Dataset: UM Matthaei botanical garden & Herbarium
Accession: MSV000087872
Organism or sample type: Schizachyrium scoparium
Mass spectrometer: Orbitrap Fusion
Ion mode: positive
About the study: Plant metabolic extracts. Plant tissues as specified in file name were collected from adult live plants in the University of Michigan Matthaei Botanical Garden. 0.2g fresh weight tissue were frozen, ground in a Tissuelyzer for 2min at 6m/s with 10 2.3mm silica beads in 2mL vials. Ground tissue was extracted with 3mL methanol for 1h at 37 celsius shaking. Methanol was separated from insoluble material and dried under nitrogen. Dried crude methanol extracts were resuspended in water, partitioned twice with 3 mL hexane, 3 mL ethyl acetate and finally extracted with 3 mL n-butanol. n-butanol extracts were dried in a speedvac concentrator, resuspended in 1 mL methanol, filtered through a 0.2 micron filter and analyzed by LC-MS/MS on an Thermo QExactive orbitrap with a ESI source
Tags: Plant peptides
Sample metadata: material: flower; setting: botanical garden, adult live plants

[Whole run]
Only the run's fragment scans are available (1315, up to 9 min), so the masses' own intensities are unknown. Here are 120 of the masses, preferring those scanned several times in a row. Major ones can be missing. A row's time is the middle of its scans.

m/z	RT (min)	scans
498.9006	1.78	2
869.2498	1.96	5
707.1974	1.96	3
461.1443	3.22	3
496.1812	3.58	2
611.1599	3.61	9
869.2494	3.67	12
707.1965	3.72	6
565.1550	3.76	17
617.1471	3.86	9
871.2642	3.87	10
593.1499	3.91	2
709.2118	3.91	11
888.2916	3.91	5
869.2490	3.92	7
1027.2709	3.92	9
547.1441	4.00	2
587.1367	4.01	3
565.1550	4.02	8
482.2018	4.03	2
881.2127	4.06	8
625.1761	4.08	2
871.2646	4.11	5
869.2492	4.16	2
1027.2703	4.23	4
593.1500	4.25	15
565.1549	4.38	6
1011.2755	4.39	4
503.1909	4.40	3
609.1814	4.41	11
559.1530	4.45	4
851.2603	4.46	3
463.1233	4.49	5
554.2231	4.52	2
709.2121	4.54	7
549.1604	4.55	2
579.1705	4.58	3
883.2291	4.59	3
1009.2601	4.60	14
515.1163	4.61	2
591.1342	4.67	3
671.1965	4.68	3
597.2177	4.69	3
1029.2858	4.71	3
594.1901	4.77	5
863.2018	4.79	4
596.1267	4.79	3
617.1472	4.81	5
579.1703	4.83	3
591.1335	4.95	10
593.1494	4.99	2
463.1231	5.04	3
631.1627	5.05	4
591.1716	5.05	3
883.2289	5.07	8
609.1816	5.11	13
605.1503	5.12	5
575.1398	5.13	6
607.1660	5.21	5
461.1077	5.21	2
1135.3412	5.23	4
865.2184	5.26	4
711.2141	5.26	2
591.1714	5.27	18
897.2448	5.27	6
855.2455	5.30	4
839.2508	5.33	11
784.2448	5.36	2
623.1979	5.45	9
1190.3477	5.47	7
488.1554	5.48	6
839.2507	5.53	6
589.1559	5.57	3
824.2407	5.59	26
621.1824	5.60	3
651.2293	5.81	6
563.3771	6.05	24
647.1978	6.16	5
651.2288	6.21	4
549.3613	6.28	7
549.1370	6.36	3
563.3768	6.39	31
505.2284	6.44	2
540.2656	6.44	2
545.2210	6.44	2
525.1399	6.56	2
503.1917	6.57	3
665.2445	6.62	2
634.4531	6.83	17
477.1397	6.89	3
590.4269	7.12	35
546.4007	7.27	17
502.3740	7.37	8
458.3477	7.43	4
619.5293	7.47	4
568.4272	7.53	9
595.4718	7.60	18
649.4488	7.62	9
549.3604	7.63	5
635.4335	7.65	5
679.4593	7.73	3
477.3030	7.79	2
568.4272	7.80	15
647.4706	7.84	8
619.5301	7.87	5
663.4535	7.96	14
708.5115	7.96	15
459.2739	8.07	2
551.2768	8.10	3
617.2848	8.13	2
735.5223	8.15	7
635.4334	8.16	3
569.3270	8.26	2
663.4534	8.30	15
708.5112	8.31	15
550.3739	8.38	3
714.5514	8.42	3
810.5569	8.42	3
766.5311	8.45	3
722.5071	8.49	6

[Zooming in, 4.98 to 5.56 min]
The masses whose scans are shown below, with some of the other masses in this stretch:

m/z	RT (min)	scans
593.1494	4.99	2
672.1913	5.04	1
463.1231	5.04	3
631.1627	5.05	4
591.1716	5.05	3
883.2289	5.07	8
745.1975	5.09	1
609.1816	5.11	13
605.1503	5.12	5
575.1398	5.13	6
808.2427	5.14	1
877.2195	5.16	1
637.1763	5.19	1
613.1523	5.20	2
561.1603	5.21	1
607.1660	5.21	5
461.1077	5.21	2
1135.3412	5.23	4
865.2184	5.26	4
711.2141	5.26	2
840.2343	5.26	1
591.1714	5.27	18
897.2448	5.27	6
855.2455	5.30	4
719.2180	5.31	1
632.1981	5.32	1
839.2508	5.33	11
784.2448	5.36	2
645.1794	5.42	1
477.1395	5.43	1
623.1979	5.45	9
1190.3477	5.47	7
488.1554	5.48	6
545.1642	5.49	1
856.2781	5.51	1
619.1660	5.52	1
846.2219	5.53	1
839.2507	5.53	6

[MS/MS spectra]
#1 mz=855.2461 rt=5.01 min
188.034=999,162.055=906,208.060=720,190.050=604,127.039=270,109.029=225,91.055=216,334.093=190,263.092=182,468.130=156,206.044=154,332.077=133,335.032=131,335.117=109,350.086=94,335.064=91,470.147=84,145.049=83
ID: Low-mass fragments fit 127.039 C6H7O3+, 109.029 C6H5O2+, 91.055 C7H7+. Often a marker: 91.055 (benzyl or tropylium); isomers are possible.

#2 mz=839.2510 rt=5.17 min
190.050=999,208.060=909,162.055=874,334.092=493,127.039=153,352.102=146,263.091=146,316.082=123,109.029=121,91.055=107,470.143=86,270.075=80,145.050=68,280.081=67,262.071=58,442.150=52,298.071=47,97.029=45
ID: Best ion formula, uncertain: C40H43N2O18+. Estimated probability 0.51.
Peak formulas, by exact mass:
- 442.150: C23H24NO8+
- 352.102: C16H18NO8+
- 334.092: C16H16NO7+
- 316.082: C16H14NO6+
- 298.071: C16H12NO5+
- 280.081: C13H14NO6+
- 270.075: C15H12NO4+
- 263.091: C14H15O5+
- 262.071: C13H12NO5+
- 208.060: C10H10NO4+
- 190.050: C10H8NO3+
- 162.055: C9H8NO2+
- 145.050: C6H9O4+
- 127.039: C6H7O3+
- 109.029: C6H5O2+
- 97.029: C5H5O2+
- 91.055: C7H7+

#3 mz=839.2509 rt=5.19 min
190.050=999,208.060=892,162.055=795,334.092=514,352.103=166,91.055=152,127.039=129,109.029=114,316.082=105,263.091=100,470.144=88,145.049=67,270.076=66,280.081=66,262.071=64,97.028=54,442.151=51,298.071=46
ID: Best ion formula, uncertain: C40H43N2O18+. Estimated probability 0.51.
Peak formulas, by exact mass:
- 470.144: C24H24NO9+
- 442.151: C23H24NO8+
- 352.103: C16H18NO8+
- 334.092: C16H16NO7+
- 316.082: C16H14NO6+
- 298.071: C16H12NO5+
- 280.081: C13H14NO6+
- 270.076: C15H12NO4+
- 263.091: C14H15O5+
- 262.071: C13H12NO5+
- 208.060: C10H10NO4+
- 190.050: C10H8NO3+
- 162.055: C9H8NO2+
- 145.049: C6H9O4+
- 127.039: C6H7O3+
- 109.029: C6H5O2+
- 97.028: C5H5O2+
- 91.055: C7H7+

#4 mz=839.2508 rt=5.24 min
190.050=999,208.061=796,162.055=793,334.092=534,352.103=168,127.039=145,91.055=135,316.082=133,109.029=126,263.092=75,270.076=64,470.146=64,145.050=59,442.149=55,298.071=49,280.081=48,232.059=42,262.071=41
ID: Best ion formula, uncertain: C40H43N2O18+. Estimated probability 0.51.
Peak formulas, by exact mass:
- 470.146: C24H24NO9+
- 442.149: C23H24NO8+
- 352.103: C16H18NO8+
- 334.092: C16H16NO7+
- 316.082: C16H14NO6+
- 298.071: C16H12NO5+
- 280.081: C13H14NO6+
- 270.076: C15H12NO4+
- 263.092: C14H15O5+
- 262.071: C13H12NO5+
- 208.061: C10H10NO4+
- 190.050: C10H8NO3+
- 162.055: C9H8NO2+
- 145.050: C6H9O4+
- 127.039: C6H7O3+
- 109.029: C6H5O2+
- 91.055: C7H7+

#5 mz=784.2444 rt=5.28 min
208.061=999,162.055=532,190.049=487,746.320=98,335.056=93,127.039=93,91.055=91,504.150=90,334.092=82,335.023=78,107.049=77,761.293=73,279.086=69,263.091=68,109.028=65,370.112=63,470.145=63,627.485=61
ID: Low-mass fragments fit 127.039 C6H7O3+, 109.028 C6H5O2+, 107.049 C7H7O+, 91.055 C7H7+.

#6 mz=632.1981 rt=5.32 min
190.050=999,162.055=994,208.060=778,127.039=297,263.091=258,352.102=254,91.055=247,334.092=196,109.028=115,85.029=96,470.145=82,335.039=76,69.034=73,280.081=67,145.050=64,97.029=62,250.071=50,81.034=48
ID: The ion is C30H34NO14+. Estimated probability 0.93.
Peak formulas, by exact mass:
- 470.145: C24H24NO9+
- 352.102: C16H18NO8+
- 335.039: C15H11O9+
- 334.092: C16H16NO7+
- 280.081: C13H14NO6+
- 263.091: C14H15O5+
- 250.071: C12H12NO5+
- 208.060: C10H10NO4+
- 190.050: C10H8NO3+
- 162.055: C9H8NO2+
- 145.050: C6H9O4+
- 127.039: C6H7O3+
- 109.028: C6H5O2+
- 97.029: C5H5O2+
- 91.055: C7H7+
- 85.029: C4H5O2+
- 81.034: C5H5O+
- 69.034: C4H5O+

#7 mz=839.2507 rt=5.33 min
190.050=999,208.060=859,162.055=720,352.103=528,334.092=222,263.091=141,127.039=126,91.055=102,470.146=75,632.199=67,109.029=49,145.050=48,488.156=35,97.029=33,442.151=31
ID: Best ion formula, uncertain: C40H43N2O18+. Estimated probability 0.51.
Peak formulas, by exact mass:
- 632.199: C30H34NO14+
- 470.146: C24H24NO9+
- 352.103: C16H18NO8+
- 334.092: C16H16NO7+
- 263.091: C14H15O5+
- 208.060: C10H10NO4+
- 190.050: C10H8NO3+
- 162.055: C9H8NO2+
- 145.050: C6H9O4+
- 127.039: C6H7O3+
- 109.029: C6H5O2+
- 91.055: C7H7+

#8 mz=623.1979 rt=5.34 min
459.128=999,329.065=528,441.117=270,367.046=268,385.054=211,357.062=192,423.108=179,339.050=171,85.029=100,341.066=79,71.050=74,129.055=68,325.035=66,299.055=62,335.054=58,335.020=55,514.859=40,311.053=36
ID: Best ion formula, uncertain: C29H35O15+. Estimated probability 0.82.
Peak formulas, by exact mass:
- 459.128: C23H23O10+
- 441.117: C23H21O9+
- 385.054: C19H13O9+
- 357.062: C18H13O8+
- 341.066: C18H13O7+
- 339.050: C18H11O7+
- 335.054: C19H11O6+
- 329.065: C17H13O7+
- 325.035: C17H9O7+
- 299.055: C16H11O6+
- 129.055: C6H9O3+
- 85.029: C4H5O2+
- 71.050: C4H7O+

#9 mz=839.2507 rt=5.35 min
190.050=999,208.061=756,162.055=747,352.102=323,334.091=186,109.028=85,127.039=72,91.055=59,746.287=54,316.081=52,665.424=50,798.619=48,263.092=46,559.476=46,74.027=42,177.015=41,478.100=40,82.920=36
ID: Best ion formula, uncertain: C40H43N2O18+. Estimated probability 0.51.
Peak formulas, by exact mass:
- 352.102: C16H18NO8+
- 334.091: C16H16NO7+
- 316.081: C16H14NO6+
- 263.092: C14H15O5+
- 208.061: C10H10NO4+
- 190.050: C10H8NO3+
- 177.015: C4H5N2O6+
- 162.055: C9H8NO2+
- 127.039: C6H7O3+
- 109.028: C6H5O2+
- 91.055: C7H7+

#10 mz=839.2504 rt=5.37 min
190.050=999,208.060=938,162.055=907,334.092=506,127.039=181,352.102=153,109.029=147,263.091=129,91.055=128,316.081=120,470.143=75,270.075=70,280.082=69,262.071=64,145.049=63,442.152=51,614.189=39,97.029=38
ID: Best ion formula, uncertain: C40H43N2O18+. Estimated probability 0.51.
Peak formulas, by exact mass:
- 352.102: C16H18NO8+
- 334.092: C16H16NO7+
- 316.081: C16H14NO6+
- 280.082: C13H14NO6+
- 263.091: C14H15O5+
- 262.071: C13H12NO5+
- 208.060: C10H10NO4+
- 190.050: C10H8NO3+
- 162.055: C9H8NO2+
- 145.049: C6H9O4+
- 127.039: C6H7O3+
- 109.029: C6H5O2+
- 91.055: C7H7+

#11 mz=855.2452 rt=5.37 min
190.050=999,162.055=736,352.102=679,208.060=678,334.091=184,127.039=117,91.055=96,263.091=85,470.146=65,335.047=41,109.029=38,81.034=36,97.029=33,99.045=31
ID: Low-mass fragments fit 127.039 C6H7O3+, 91.055 C7H7+.

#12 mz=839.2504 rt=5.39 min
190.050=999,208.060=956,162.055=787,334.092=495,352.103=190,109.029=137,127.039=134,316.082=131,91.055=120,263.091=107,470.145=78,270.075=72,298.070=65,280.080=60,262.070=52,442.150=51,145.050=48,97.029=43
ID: Best ion formula, uncertain: C40H43N2O18+. Estimated probability 0.51.
Peak formulas, by exact mass:
- 470.145: C24H24NO9+
- 442.150: C23H24NO8+
- 352.103: C16H18NO8+
- 334.092: C16H16NO7+
- 316.082: C16H14NO6+
- 270.075: C15H12NO4+
- 263.091: C14H15O5+
- 262.070: C13H12NO5+
- 208.060: C10H10NO4+
- 190.050: C10H8NO3+
- 162.055: C9H8NO2+
- 145.050: C6H9O4+
- 127.039: C6H7O3+
- 109.029: C6H5O2+
- 97.029: C5H5O2+
- 91.055: C7H7+

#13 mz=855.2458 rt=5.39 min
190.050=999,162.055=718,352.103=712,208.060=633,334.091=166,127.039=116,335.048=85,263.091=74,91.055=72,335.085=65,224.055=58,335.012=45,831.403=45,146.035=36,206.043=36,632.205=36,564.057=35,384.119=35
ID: Low-mass fragments fit 127.039 C6H7O3+, 91.055 C7H7+.

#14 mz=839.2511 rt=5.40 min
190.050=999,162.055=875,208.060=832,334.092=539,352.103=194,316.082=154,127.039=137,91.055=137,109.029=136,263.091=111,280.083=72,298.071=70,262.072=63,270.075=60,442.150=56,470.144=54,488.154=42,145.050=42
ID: Best ion formula, uncertain: C40H43N2O18+. Estimated probability 0.51.
Peak formulas, by exact mass:
- 488.154: C24H26NO10+
- 470.144: C24H24NO9+
- 442.150: C23H24NO8+
- 352.103: C16H18NO8+
- 334.092: C16H16NO7+
- 316.082: C16H14NO6+
- 298.071: C16H12NO5+
- 280.083: C13H14NO6+
- 270.075: C15H12NO4+
- 263.091: C14H15O5+
- 262.072: C13H12NO5+
- 208.060: C10H10NO4+
- 190.050: C10H8NO3+
- 162.055: C9H8NO2+
- 145.050: C6H9O4+
- 127.039: C6H7O3+
- 109.029: C6H5O2+
- 91.055: C7H7+

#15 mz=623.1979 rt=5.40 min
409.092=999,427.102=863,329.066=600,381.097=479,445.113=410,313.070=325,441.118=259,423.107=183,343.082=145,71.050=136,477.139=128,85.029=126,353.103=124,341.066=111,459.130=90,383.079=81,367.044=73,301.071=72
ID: Likely formula C29H34O15 ([M+H]+, ion C29H35O15+). Estimated probability 0.95. Likely class: Flavonoids.
Peak formulas, by exact mass:
- 477.139: C23H25O11+
- 459.130: C23H23O10+
- 445.113: C22H21O10+
- 441.118: C23H21O9+
- 427.102: C22H19O9+
- 381.097: C21H17O7+
- 353.103: C20H17O6+
- 343.082: C18H15O7+
- 341.066: C18H13O7+
- 329.066: C17H13O7+
- 313.070: C17H13O6+
- 301.071: C16H13O6+
- 85.029: C4H5O2+
- 71.050: C4H7O+

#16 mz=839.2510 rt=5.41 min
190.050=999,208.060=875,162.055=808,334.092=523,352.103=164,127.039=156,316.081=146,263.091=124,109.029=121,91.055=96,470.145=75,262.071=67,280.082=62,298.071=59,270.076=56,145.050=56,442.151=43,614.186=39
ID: Best ion formula, uncertain: C40H43N2O18+. Estimated probability 0.51.
Peak formulas, by exact mass:
- 470.145: C24H24NO9+
- 442.151: C23H24NO8+
- 352.103: C16H18NO8+
- 334.092: C16H16NO7+
- 316.081: C16H14NO6+
- 298.071: C16H12NO5+
- 280.082: C13H14NO6+
- 270.076: C15H12NO4+
- 263.091: C14H15O5+
- 262.071: C13H12NO5+
- 208.060: C10H10NO4+
- 190.050: C10H8NO3+
- 162.055: C9H8NO2+
- 145.050: C6H9O4+
- 127.039: C6H7O3+
- 109.029: C6H5O2+
- 91.055: C7H7+

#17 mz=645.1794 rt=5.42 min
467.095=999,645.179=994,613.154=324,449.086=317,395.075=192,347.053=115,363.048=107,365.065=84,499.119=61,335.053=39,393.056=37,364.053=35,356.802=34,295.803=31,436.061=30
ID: Comes out with scan 15, and the two masses fit one molecule, C29H34O15, as [M+H]+ there and [M+Na]+ here. The ion is then C29H34NaO15+.
Peak formulas, by exact mass:
- 645.179: C29H34NaO15+ precursor
- 613.154: C28H30NaO14+ loss of CH4O
- 499.119: C23H24NaO11+
- 467.095: C22H20NaO10+
- 449.086: C22H18NaO9+
- 363.048: C18H12NaO7+
- 347.053: C18H12NaO6+

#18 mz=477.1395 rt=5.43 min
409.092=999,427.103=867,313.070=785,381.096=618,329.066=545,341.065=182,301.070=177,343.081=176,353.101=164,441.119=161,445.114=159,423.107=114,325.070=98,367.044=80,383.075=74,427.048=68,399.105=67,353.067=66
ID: Likely formula C23H24O11 ([M+H]+, ion C23H25O11+). Estimated probability 1.00. Likely class: Flavonoids.
Peak formulas, by exact mass:
- 445.114: C22H21O10+ loss of CH4O
- 441.119: C23H21O9+ loss of 2 H2O
- 427.103: C22H19O9+
- 423.107: C23H19O8+ loss of 3 H2O
- 409.092: C22H17O8+
- 383.075: C20H15O8+
- 381.096: C21H17O7+
- 353.101: C20H17O6+
- 343.081: C18H15O7+
- 341.065: C18H13O7+
- 329.066: C17H13O7+
- 325.070: C18H13O6+
- 313.070: C17H13O6+
- 301.070: C16H13O6+

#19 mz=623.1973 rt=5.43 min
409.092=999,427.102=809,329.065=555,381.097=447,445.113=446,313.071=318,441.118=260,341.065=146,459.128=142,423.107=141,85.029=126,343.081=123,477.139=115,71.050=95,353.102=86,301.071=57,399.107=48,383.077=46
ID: Likely formula C29H34O15 ([M+H]+, ion C29H35O15+). Estimated probability 0.95.
Peak formulas, by exact mass:
- 477.139: C23H25O11+
- 459.128: C23H23O10+
- 445.113: C22H21O10+
- 441.118: C23H21O9+
- 427.102: C22H19O9+
- 399.107: C21H19O8+
- 383.077: C20H15O8+
- 381.097: C21H17O7+
- 353.102: C20H17O6+
- 343.081: C18H15O7+
- 341.065: C18H13O7+
- 329.065: C17H13O7+
- 313.071: C17H13O6+
- 301.071: C16H13O6+
- 85.029: C4H5O2+
- 71.050: C4H7O+

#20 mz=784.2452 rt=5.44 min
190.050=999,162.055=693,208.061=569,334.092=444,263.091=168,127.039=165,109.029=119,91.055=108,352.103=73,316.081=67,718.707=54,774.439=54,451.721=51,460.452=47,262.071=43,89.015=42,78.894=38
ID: Best ion formula, uncertain: C38H42NO17+. This ion alone may not settle the call. Estimated probability 0.63.
Peak formulas, by exact mass:
- 352.103: C16H18NO8+
- 334.092: C16H16NO7+
- 316.081: C16H14NO6+
- 263.091: C14H15O5+
- 262.071: C13H12NO5+
- 208.061: C10H10NO4+
- 190.050: C10H8NO3+
- 162.055: C9H8NO2+
- 127.039: C6H7O3+
- 109.029: C6H5O2+
- 91.055: C7H7+

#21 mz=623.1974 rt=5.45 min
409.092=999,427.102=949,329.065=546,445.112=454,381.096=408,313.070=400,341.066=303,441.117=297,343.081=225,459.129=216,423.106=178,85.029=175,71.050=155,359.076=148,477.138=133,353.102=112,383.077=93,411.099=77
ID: Likely formula C29H34O15 ([M+H]+, ion C29H35O15+). Estimated probability 0.95. Likely class: Flavonoids.
Peak formulas, by exact mass:
- 477.138: C23H25O11+
- 459.129: C23H23O10+
- 445.112: C22H21O10+
- 441.117: C23H21O9+
- 427.102: C22H19O9+
- 383.077: C20H15O8+
- 381.096: C21H17O7+
- 359.076: C18H15O8+
- 353.102: C20H17O6+
- 343.081: C18H15O7+
- 341.066: C18H13O7+
- 329.065: C17H13O7+
- 313.070: C17H13O6+
- 85.029: C4H5O2+
- 71.050: C4H7O+

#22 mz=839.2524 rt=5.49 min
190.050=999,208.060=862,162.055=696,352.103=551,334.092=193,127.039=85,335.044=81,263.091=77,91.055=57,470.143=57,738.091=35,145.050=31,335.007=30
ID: Best ion formula, uncertain: C40H43N2O18+. Estimated probability 0.51.
Peak formulas, by exact mass:
- 352.103: C16H18NO8+
- 334.092: C16H16NO7+
- 263.091: C14H15O5+
- 208.060: C10H10NO4+
- 190.050: C10H8NO3+
- 162.055: C9H8NO2+
- 127.039: C6H7O3+
- 91.055: C7H7+

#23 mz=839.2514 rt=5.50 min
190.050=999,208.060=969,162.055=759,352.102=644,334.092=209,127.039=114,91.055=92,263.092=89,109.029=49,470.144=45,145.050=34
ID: Best ion formula, uncertain: C40H43N2O18+. Estimated probability 0.51.
Peak formulas, by exact mass:
- 470.144: C24H24NO9+
- 352.102: C16H18NO8+
- 334.092: C16H16NO7+
- 263.092: C14H15O5+
- 208.060: C10H10NO4+
- 190.050: C10H8NO3+
- 162.055: C9H8NO2+
- 127.039: C6H7O3+
- 109.029: C6H5O2+
- 91.055: C7H7+

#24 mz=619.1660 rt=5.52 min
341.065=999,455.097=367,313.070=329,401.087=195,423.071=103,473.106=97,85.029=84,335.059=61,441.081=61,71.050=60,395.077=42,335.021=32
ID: Likely formula C29H30O15 ([M+H]+, ion C29H31O15+). Estimated probability 0.86.
Peak formulas, by exact mass:
- 473.106: C23H21O11+
- 455.097: C23H19O10+
- 441.081: C22H17O10+
- 423.071: C22H15O9+
- 401.087: C20H17O9+
- 395.077: C21H15O8+
- 341.065: C18H13O7+
- 313.070: C17H13O6+
- 85.029: C4H5O2+
- 71.050: C4H7O+
Ranked candidates for C29H30O15 [M+H]+:
- COC(=O)c1c(OC2OC(C)C(O)C(O)C2O)cc2cc3c(c(O)c2c1C)C(=O)C1(OC)C(=O)C=C(OC)C(O)C1(O)C3=O (in silico), p=0.12
- not listed, p=0.88

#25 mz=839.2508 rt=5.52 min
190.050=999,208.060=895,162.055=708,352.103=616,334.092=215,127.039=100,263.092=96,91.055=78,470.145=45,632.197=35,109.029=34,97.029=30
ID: Best ion formula, uncertain: C40H43N2O18+. Estimated probability 0.51.
Peak formulas, by exact mass:
- 470.145: C24H24NO9+
- 352.103: C16H18NO8+
- 334.092: C16H16NO7+
- 263.092: C14H15O5+
- 208.060: C10H10NO4+
- 190.050: C10H8NO3+
- 162.055: C9H8NO2+
- 127.039: C6H7O3+
- 91.055: C7H7+

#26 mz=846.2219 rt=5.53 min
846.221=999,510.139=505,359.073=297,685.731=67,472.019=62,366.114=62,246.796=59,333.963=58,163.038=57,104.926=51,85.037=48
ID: Likely formula C40H41NO18 ([M+Na]+, ion C40H41NNaO18+). This ion alone may not settle the call. Estimated probability 0.80.
Peak formulas, by exact mass:
- 846.221: C40H41NNaO18+ precursor
- 366.114: C24H16NO3+
- 359.073: C16H16NaO8+

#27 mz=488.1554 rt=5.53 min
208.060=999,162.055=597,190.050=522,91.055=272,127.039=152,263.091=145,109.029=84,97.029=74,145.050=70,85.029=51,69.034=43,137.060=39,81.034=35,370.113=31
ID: Likely formula C24H25NO10 ([M+H]+, ion C24H26NO10+). Estimated probability 0.94.
Peak formulas, by exact mass:
- 263.091: C14H15O5+
- 208.060: C10H10NO4+
- 190.050: C10H8NO3+
- 162.055: C9H8NO2+
- 145.050: C6H9O4+
- 127.039: C6H7O3+
- 109.029: C6H5O2+
- 97.029: C5H5O2+
- 91.055: C7H7+
- 85.029: C4H5O2+
- 69.034: C4H5O+

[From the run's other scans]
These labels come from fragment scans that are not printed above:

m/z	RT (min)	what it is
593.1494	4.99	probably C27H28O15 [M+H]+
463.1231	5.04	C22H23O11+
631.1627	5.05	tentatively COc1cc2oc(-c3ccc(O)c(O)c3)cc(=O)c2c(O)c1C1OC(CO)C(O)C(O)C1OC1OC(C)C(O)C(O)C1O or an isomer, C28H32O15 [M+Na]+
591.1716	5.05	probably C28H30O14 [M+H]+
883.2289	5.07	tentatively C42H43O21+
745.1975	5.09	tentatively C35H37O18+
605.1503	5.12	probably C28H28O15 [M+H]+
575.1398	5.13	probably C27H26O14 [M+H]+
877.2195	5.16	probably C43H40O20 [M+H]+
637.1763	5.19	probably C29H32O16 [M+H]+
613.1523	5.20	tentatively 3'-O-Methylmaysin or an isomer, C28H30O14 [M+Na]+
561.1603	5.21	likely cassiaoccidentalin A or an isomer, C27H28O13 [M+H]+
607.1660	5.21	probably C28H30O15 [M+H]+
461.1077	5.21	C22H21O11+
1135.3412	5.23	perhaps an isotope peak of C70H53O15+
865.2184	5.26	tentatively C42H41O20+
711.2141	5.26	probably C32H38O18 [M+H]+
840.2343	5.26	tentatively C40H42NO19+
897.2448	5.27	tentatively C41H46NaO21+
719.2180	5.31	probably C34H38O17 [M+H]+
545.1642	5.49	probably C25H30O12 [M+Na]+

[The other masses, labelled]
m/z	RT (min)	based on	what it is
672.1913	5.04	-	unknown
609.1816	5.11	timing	probably [M+H]+ of the molecule that gives 631.1627 (C28H32O15)
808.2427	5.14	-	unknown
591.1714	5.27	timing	probably [M+H]+ of the molecule that gives 613.1523 (tentatively 3'-O-Methylmaysin or an isomer)
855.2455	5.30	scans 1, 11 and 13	unknown
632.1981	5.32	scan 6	C30H34NO14+
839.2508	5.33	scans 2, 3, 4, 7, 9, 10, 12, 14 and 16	tentatively C40H43N2O18+
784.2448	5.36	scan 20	tentatively C38H42NO17+
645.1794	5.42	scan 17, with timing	probably [M+Na]+ of the molecule that gives 623.1979 (C29H34O15)
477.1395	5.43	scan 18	probably C23H24O11 [M+H]+
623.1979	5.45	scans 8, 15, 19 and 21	probably C29H34O15 [M+H]+
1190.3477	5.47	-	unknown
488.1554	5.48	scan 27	probably C24H25NO10 [M+H]+
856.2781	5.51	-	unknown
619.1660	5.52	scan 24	probably C29H30O15 [M+H]+
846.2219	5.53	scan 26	probably C40H41NO18 [M+Na]+
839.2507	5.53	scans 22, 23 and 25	tentatively C40H43N2O18+

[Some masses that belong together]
- At 5.05 min, 2 masses probably come from one molecule, tentatively COc1cc2oc(-c3ccc(O)c(O)c3)cc(=O)c2c(O)c1C1OC(CO)C(O)C(O)C1OC1OC(C)C(O)C(O)C1O or an isomer (C28H32O15): 631.1627 [M+Na]+ and 609.1816 [M+H]+.
- At 5.20 min, 2 masses probably come from one molecule, tentatively 3'-O-Methylmaysin or an isomer (C28H30O14): 613.1523 [M+Na]+ and 591.1714 [M+H]+.
- At 5.45 min, 2 masses probably come from one molecule, C29H34O15: 623.1979 [M+H]+ and 645.1794 [M+Na]+.